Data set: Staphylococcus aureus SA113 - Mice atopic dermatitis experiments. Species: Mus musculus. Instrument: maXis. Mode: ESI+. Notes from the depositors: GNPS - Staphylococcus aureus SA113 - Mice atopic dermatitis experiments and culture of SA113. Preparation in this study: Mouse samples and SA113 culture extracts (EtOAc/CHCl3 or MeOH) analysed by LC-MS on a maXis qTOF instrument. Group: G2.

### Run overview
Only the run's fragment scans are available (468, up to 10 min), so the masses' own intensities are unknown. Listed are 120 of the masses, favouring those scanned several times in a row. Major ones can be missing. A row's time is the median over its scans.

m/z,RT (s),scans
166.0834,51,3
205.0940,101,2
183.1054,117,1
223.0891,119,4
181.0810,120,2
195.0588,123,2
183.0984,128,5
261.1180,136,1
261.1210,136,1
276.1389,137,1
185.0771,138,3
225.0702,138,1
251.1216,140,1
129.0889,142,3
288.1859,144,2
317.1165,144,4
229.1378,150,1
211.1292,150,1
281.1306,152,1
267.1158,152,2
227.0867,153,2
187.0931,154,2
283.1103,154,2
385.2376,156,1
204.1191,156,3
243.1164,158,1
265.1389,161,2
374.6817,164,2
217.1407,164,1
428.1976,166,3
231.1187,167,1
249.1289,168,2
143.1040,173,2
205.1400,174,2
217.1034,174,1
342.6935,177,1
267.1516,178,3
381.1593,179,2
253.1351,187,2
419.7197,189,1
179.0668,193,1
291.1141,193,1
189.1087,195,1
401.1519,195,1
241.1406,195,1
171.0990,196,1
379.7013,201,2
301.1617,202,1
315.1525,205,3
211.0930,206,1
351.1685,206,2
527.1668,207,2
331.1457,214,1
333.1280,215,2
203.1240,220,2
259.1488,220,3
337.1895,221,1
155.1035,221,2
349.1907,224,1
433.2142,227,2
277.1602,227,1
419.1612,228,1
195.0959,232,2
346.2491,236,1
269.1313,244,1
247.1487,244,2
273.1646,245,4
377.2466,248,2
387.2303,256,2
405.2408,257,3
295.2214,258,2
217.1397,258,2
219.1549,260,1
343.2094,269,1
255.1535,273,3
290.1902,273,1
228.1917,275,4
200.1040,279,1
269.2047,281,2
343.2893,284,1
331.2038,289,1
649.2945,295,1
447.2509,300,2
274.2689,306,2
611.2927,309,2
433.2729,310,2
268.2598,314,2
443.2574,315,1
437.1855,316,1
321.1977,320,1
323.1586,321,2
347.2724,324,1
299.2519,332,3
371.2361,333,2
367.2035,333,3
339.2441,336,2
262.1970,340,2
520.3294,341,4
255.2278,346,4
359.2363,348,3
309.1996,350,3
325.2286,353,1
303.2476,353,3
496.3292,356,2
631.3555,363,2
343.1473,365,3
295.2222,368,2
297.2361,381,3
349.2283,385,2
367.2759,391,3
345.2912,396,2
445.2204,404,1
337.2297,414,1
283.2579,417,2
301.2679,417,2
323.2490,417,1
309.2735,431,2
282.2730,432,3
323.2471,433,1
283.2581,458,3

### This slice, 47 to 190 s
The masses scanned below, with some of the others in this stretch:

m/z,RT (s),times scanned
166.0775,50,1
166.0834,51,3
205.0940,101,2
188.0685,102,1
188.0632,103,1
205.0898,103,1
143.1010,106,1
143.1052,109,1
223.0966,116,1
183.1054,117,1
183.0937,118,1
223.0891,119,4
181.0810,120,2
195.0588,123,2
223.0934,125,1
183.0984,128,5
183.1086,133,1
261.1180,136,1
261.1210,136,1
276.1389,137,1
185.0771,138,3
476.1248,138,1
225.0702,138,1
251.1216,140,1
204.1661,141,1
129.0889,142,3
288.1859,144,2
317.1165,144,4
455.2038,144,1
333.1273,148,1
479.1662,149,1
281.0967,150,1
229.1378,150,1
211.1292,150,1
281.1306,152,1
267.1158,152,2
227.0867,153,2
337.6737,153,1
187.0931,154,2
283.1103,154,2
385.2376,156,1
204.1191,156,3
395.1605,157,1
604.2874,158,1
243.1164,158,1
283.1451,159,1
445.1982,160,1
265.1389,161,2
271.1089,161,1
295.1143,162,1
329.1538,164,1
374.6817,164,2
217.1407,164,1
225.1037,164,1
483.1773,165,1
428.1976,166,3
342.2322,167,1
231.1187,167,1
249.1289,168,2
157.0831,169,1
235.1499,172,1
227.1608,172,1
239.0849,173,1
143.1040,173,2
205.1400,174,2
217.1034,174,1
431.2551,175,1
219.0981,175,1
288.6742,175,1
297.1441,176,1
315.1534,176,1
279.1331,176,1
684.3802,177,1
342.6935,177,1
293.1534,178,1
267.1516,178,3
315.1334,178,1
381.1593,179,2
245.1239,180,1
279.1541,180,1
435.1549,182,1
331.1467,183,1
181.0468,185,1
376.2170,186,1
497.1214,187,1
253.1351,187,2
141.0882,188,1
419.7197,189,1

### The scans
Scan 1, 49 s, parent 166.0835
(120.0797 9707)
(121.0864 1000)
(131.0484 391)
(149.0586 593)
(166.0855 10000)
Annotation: Composition C9H12NO2+; not identified further.
Annotated peaks: m/z 120.0797 C8H10N+ | m/z 131.0484 C9H7O+ | m/z 149.0586 C9H9O2+ | m/z 166.0855 precursor

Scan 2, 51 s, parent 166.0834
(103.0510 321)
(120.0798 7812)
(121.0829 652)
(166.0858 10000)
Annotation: [M+H]+ of C9H11NO2, probably Phenylalanine, NC(Cc1ccccc1)C(=O)O.
Possible structures for C9H11NO2 [M+H]+ (probability): 0.75 Phenylalanine, NC(Cc1ccccc1)C(=O)O | 0.25 other
Annotated peaks: m/z 120.0798 C8H10N+ phenylalanine immonium | m/z 166.0858 precursor

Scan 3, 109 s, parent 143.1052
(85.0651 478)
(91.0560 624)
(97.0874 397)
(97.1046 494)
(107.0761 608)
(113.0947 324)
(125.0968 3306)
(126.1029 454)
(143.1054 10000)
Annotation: C8H15O2+; most likely C8H14O2 as [M+H]+. No structure assigned.
Annotated peaks: m/z 85.0651 C5H9O+ | m/z 91.0560 C7H7+ | m/z 113.0947 C7H13O+ | m/z 125.0968 C8H13O+ | m/z 143.1054 precursor

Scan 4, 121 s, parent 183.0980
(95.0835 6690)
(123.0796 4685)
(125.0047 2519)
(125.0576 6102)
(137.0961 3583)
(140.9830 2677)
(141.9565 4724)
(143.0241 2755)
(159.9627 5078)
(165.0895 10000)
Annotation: Losses from the precursor: H2O to 165.0895, C2H4O2 to 123.0796. Candidate ion formulas, none certain: C8H16NaO3+, score 0.18.

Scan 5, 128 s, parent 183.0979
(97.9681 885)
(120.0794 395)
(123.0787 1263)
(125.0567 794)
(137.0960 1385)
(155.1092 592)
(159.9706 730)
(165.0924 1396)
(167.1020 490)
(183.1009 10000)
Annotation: Best ion formula, uncertain: C6H11N6O+. This scan alone may not settle the call.

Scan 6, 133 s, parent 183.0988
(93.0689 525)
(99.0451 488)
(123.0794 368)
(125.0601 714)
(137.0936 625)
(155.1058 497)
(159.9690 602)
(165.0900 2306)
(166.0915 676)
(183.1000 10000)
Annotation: Best ion formula, uncertain: C10H15O3+.
Annotated peaks: m/z 93.0689 C7H9+ | m/z 99.0451 C5H7O2+ | m/z 123.0794 C8H11O+ | m/z 125.0601 C7H9O2+ | m/z 155.1058 C9H15O2+ | m/z 165.0900 C10H13O2+ | m/z 183.1000 precursor

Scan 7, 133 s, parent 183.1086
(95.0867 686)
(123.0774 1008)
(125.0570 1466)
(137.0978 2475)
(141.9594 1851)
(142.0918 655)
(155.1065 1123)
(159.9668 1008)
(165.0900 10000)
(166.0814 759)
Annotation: Unassigned.

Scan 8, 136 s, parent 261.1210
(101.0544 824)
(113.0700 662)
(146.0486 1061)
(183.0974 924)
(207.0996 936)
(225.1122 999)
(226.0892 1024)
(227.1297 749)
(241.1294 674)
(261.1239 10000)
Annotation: Best ion formula, uncertain: C14H17N2O3+.

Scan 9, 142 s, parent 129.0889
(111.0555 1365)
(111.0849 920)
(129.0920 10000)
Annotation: Composition C7H13O2+; not identified further. This scan alone may not settle the call.

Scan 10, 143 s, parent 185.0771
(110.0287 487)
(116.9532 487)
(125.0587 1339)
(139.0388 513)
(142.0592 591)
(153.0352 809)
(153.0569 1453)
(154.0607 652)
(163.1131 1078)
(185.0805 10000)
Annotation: Losses from the precursor: C2H4O2 to 125.0587.

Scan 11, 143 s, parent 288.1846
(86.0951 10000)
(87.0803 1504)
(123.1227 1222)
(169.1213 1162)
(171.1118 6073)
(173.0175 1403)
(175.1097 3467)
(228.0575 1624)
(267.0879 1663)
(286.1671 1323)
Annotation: Small ions: 86.0951 C5H12N+. Possible markers: 86.0951 (leucine or isoleucine immonium).

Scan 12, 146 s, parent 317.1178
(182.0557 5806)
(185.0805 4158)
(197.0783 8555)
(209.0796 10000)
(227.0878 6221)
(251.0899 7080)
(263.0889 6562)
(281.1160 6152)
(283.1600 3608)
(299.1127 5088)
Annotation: Composition C14H21O8+; not identified further. This scan alone may not settle the call. Much of the strong signal is not assigned to this ion.

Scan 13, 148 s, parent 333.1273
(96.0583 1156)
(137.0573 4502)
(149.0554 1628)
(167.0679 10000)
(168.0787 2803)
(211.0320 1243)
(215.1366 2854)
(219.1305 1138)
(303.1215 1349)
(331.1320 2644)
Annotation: The ion at 167.0679 would be the monomer if this is a proton-bound dimer. Losses from the precursor: CH2O to 303.1215. Candidate ion formulas, none certain: C13H21N2O8+, score 0.17.

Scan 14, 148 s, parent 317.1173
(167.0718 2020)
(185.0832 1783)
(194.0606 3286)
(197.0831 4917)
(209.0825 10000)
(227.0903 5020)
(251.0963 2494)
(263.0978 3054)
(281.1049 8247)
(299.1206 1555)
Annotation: C14H21O8+; most likely C14H20O8 as [M+H]+. No structure assigned.
Annotated peaks: m/z 167.0718 C9H11O3+ | m/z 185.0832 C9H13O4+ | m/z 197.0831 C10H13O4+ | m/z 209.0825 C11H13O4+ | m/z 227.0903 C11H15O5+ | m/z 281.1049 C14H17O6+

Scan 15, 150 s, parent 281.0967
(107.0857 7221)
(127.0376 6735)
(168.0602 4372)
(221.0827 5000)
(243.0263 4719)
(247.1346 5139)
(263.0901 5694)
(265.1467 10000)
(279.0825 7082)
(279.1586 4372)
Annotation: Losses from the precursor: H2O to 263.0901.

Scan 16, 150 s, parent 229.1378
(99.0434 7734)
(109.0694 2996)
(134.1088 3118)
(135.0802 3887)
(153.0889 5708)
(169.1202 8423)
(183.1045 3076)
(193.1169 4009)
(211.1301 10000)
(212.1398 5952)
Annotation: Losses from the precursor: H2O to 211.1301, C2H4O2 to 169.1202.

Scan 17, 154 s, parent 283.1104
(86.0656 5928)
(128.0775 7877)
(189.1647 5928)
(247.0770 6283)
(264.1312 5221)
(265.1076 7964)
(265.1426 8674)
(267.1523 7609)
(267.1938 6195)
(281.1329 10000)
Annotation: Not annotated.

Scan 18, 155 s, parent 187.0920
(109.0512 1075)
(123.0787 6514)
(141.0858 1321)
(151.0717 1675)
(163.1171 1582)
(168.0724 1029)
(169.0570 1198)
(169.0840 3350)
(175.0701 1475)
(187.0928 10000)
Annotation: Losses from the precursor: H2O to 169.0840, 2 H2O to 151.0717, CH2O2 + H2O to 123.0787. Candidate ion formulas, none certain: C7H16NaO4+, score 0.12.

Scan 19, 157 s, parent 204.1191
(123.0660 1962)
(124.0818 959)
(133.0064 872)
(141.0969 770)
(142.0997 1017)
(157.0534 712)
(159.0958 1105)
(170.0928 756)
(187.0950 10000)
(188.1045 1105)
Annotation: Losses from the precursor: NH3 to 187.0950.

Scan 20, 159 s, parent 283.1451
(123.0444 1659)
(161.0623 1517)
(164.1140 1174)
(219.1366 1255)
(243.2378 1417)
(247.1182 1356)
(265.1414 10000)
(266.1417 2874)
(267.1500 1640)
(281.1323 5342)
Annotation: Unknown.

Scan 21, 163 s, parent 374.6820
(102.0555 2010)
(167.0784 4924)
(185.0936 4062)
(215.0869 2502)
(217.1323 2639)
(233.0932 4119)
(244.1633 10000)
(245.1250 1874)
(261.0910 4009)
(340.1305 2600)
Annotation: Small ions: 102.0555 C4H8NO2+.

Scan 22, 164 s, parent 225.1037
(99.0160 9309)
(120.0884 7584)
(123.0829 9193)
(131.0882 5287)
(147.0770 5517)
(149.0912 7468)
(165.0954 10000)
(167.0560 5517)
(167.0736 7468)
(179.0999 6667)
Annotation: Losses from the precursor: CH2O2 to 179.0999.

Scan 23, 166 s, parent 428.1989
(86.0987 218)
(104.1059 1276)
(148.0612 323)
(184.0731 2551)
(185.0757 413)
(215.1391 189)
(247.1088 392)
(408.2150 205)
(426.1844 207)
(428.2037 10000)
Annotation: Small ions: 104.1059 C5H14NO+. Possible markers: 104.1059 (choline).

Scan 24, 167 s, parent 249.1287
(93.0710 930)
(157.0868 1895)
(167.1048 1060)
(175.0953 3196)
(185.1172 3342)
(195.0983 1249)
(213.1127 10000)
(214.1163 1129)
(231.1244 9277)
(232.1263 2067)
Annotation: Losses from the precursor: 3 H2O to 195.0983. Small ions: 93.0710 C7H9+.

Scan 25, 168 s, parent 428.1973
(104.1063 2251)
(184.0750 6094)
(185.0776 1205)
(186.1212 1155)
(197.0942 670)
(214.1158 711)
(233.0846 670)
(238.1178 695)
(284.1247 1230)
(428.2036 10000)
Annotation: Small ions: 104.1063 C5H14NO+. Possible markers: 104.1063 (choline).

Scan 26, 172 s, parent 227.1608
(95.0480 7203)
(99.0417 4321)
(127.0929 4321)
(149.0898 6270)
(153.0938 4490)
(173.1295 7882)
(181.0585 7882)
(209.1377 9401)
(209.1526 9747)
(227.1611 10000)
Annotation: Losses from the precursor: H2O to 209.1526, 3 H2O to 173.1295.

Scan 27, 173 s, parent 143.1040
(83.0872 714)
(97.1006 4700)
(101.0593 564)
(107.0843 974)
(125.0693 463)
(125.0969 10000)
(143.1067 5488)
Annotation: C8H15O2+; most likely C8H14O2 as [M+H]+. No structure assigned.
Possible structures for C8H14O2 [M+H]+ (probability): 0.21 CCCC1CCCC(=O)O1 | 0.12 gamma-Octanolactone, CCCCC1CCC(=O)O1 | 0.67 other
Annotated peaks: m/z 83.0872 C6H11+ | m/z 97.1006 C7H13+ | m/z 101.0593 C5H9O2+ | m/z 107.0843 C8H11+ | m/z 125.0969 C8H13O+ | m/z 143.1067 precursor

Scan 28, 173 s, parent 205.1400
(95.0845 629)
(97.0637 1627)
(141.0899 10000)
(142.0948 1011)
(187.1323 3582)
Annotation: C10H21O4+; most likely C10H20O4 as [M+H]+. No structure assigned.
Annotated peaks: m/z 95.0845 C7H11+ | m/z 97.0637 C6H9O+ | m/z 141.0899 C8H13O2+ | m/z 187.1323 C10H19O3+

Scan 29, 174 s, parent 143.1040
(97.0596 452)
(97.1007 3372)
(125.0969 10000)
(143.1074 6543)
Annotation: C8H15O2+; most likely C8H14O2 as [M+H]+. No structure assigned. Likely class: Lactones.
Possible structures for C8H14O2 [M+H]+ (probability): 0.21 CCCC1CCCC(=O)O1 | 0.12 gamma-Octanolactone, CCCCC1CCC(=O)O1 | 0.67 other
Annotated peaks: m/z 97.1007 C7H13+ | m/z 125.0969 C8H13O+ | m/z 143.1074 precursor

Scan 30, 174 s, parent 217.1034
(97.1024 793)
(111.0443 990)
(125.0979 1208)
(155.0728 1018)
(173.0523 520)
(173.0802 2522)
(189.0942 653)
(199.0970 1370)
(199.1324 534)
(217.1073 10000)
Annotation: Small ions: 125.0979 C8H13O+, 97.1024 C7H13+. Candidate ion formulas, none certain: C10H17O5+, score 0.14.

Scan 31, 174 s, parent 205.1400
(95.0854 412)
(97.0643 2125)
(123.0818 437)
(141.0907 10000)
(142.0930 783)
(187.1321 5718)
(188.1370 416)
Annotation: C10H21O4+; most likely C10H20O4 as [M+H]+. No structure assigned.
Annotated peaks: m/z 95.0854 C7H11+ | m/z 97.0643 C6H9O+ | m/z 123.0818 C8H11O+ | m/z 141.0907 C8H13O2+ | m/z 187.1321 C10H19O3+

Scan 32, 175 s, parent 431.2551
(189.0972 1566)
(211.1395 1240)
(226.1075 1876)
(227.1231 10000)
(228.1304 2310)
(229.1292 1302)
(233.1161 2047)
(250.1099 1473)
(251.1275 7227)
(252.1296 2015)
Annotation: Appears at about the same time as scan 28, and together they fit one molecule, C10H20O4, as [M+H]+ there and [2M+Na]+ here. Going by this scan only: Not annotated.

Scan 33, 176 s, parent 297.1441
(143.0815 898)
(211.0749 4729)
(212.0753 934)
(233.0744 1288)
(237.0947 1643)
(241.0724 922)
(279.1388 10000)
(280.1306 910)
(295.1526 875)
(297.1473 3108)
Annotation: Best ion formula, uncertain: C14H21N2O5+. This spectrum alone may not be enough to confirm it. Much of the strong signal is not assigned to this ion.

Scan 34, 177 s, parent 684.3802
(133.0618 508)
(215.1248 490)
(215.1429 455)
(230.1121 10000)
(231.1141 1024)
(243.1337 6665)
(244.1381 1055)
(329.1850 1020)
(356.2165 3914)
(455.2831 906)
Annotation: C31H54N7O10+; most likely C31H53N7O10 as [M+H]+. No structure assigned. Likely class: Carboxylic acids and derivatives.
Annotated peaks: m/z 133.0618 C4H9N2O3+ | m/z 215.1248 C7H15N6O2+ | m/z 215.1429 C15H19O+

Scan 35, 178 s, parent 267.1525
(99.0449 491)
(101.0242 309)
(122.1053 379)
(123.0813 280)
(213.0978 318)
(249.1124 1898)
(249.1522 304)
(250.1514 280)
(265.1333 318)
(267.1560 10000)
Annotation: Composition C13H24NaO4+; not identified further. This scan alone may not settle the call.

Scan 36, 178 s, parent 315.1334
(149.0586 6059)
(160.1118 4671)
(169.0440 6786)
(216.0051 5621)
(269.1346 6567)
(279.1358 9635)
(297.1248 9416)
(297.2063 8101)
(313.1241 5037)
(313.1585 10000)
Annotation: Losses from the precursor: H2O to 297.1248.

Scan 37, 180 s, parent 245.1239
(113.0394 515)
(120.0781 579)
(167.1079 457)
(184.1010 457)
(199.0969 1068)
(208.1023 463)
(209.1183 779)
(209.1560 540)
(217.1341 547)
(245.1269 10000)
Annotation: Not annotated.

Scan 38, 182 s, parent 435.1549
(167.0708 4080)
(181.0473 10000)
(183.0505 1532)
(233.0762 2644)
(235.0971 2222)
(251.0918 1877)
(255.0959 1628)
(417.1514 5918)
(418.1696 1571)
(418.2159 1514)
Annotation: Losses from the precursor: H2O to 417.1514, C6H12O6 to 255.0959.

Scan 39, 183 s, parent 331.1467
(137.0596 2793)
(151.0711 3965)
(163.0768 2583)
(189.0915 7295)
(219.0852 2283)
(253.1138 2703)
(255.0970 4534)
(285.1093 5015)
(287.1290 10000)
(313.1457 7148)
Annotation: Losses from the precursor: C2H6O to 285.1093.

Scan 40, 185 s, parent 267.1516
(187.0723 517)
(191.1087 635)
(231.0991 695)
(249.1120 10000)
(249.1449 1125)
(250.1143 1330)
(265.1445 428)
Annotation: Composition C13H24NaO4+; not identified further.

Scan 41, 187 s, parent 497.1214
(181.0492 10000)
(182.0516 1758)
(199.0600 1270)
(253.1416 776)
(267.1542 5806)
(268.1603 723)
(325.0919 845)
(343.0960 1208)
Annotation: Best ion formula, uncertain: C22H25O13+. This spectrum alone may not be enough to confirm it.
Annotated peaks: m/z 181.0492 C9H9O4+ | m/z 199.0600 C9H11O5+ | m/z 253.1416 C14H21O4+ | m/z 325.0919 C15H17O8+

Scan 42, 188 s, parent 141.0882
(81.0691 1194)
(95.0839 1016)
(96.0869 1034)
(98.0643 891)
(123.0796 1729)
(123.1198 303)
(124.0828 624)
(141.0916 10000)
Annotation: C8H13O2+; most likely C8H12O2 as [M+H]+. No structure assigned.

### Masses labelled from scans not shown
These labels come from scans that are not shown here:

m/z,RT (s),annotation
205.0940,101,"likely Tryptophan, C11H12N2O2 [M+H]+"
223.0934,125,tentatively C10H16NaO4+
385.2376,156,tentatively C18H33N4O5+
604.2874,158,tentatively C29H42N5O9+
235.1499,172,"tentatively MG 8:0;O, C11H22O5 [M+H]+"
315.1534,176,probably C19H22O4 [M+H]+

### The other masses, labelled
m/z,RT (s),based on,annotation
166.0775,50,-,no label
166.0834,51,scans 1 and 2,"likely Phenylalanine, C9H11NO2 [M+H]+"
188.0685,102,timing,probably [M+H-NH3]+ of the molecule that gives 205.0940 (likely Tryptophan)
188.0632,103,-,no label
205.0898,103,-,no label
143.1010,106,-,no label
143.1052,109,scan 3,probably C8H14O2 [M+H]+
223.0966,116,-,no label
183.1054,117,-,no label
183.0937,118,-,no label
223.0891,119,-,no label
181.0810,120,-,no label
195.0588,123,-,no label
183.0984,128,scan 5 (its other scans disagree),tentatively C6H11N6O+
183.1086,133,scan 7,no label
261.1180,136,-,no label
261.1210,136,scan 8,tentatively C14H17N2O3+
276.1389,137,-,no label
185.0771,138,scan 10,no label
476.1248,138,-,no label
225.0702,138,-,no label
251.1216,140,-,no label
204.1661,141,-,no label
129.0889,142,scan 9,probably C7H13O2+
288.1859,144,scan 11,no label
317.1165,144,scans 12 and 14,probably C14H20O8 [M+H]+
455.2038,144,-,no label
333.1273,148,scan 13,no label
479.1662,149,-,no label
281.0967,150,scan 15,no label
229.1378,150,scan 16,no label
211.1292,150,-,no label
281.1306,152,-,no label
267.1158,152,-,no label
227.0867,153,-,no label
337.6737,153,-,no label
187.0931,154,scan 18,no label
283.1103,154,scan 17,no label
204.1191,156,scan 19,no label
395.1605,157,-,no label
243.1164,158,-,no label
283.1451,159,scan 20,no label
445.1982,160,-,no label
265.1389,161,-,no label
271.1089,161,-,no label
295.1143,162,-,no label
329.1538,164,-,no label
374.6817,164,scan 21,no label
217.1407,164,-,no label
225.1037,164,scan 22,no label
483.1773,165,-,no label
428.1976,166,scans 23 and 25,no label
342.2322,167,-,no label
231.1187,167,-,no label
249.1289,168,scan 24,no label
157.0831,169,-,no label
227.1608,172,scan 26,no label
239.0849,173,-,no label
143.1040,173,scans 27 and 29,probably C8H14O2 [M+H]+
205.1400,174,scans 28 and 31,probably C10H20O4 [M+H]+
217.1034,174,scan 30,no label
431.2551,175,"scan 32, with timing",probably [2M+Na]+ of the molecule that gives 205.1400 (C10H20O4)
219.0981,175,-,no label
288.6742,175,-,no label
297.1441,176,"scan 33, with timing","tentatively C14H21N2O5+ (the spectrum may be mixed), though it may just be [M+H-H2O]+ of the molecule that gives 315.1534 (C19H22O4)"
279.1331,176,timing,probably [M+H-2H2O]+ of the molecule that gives 315.1534 (C19H22O4)
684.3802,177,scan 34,probably C31H53N7O10 [M+H]+
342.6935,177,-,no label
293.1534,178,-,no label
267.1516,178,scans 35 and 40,probably C13H24NaO4+
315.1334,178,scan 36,no label
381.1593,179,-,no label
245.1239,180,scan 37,no label
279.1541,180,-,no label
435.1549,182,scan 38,no label
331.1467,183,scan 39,no label
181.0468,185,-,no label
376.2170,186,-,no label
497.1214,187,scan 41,tentatively C22H25O13+
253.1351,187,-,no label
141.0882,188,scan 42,probably C8H12O2 [M+H]+
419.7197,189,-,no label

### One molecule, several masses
- At 101 s, 2 masses probably come from one molecule, likely Tryptophan (C11H12N2O2): 205.0940 [M+H]+ and 188.0685 [M+H-NH3]+.
- At 174 s, 2 masses probably come from one molecule, C10H20O4: 205.1400 [M+H]+ and 431.2551 [2M+Na]+.
- At 176 s, 2 masses probably come from one molecule, C19H22O4: 315.1534 [M+H]+ and 279.1331 [M+H-2H2O]+.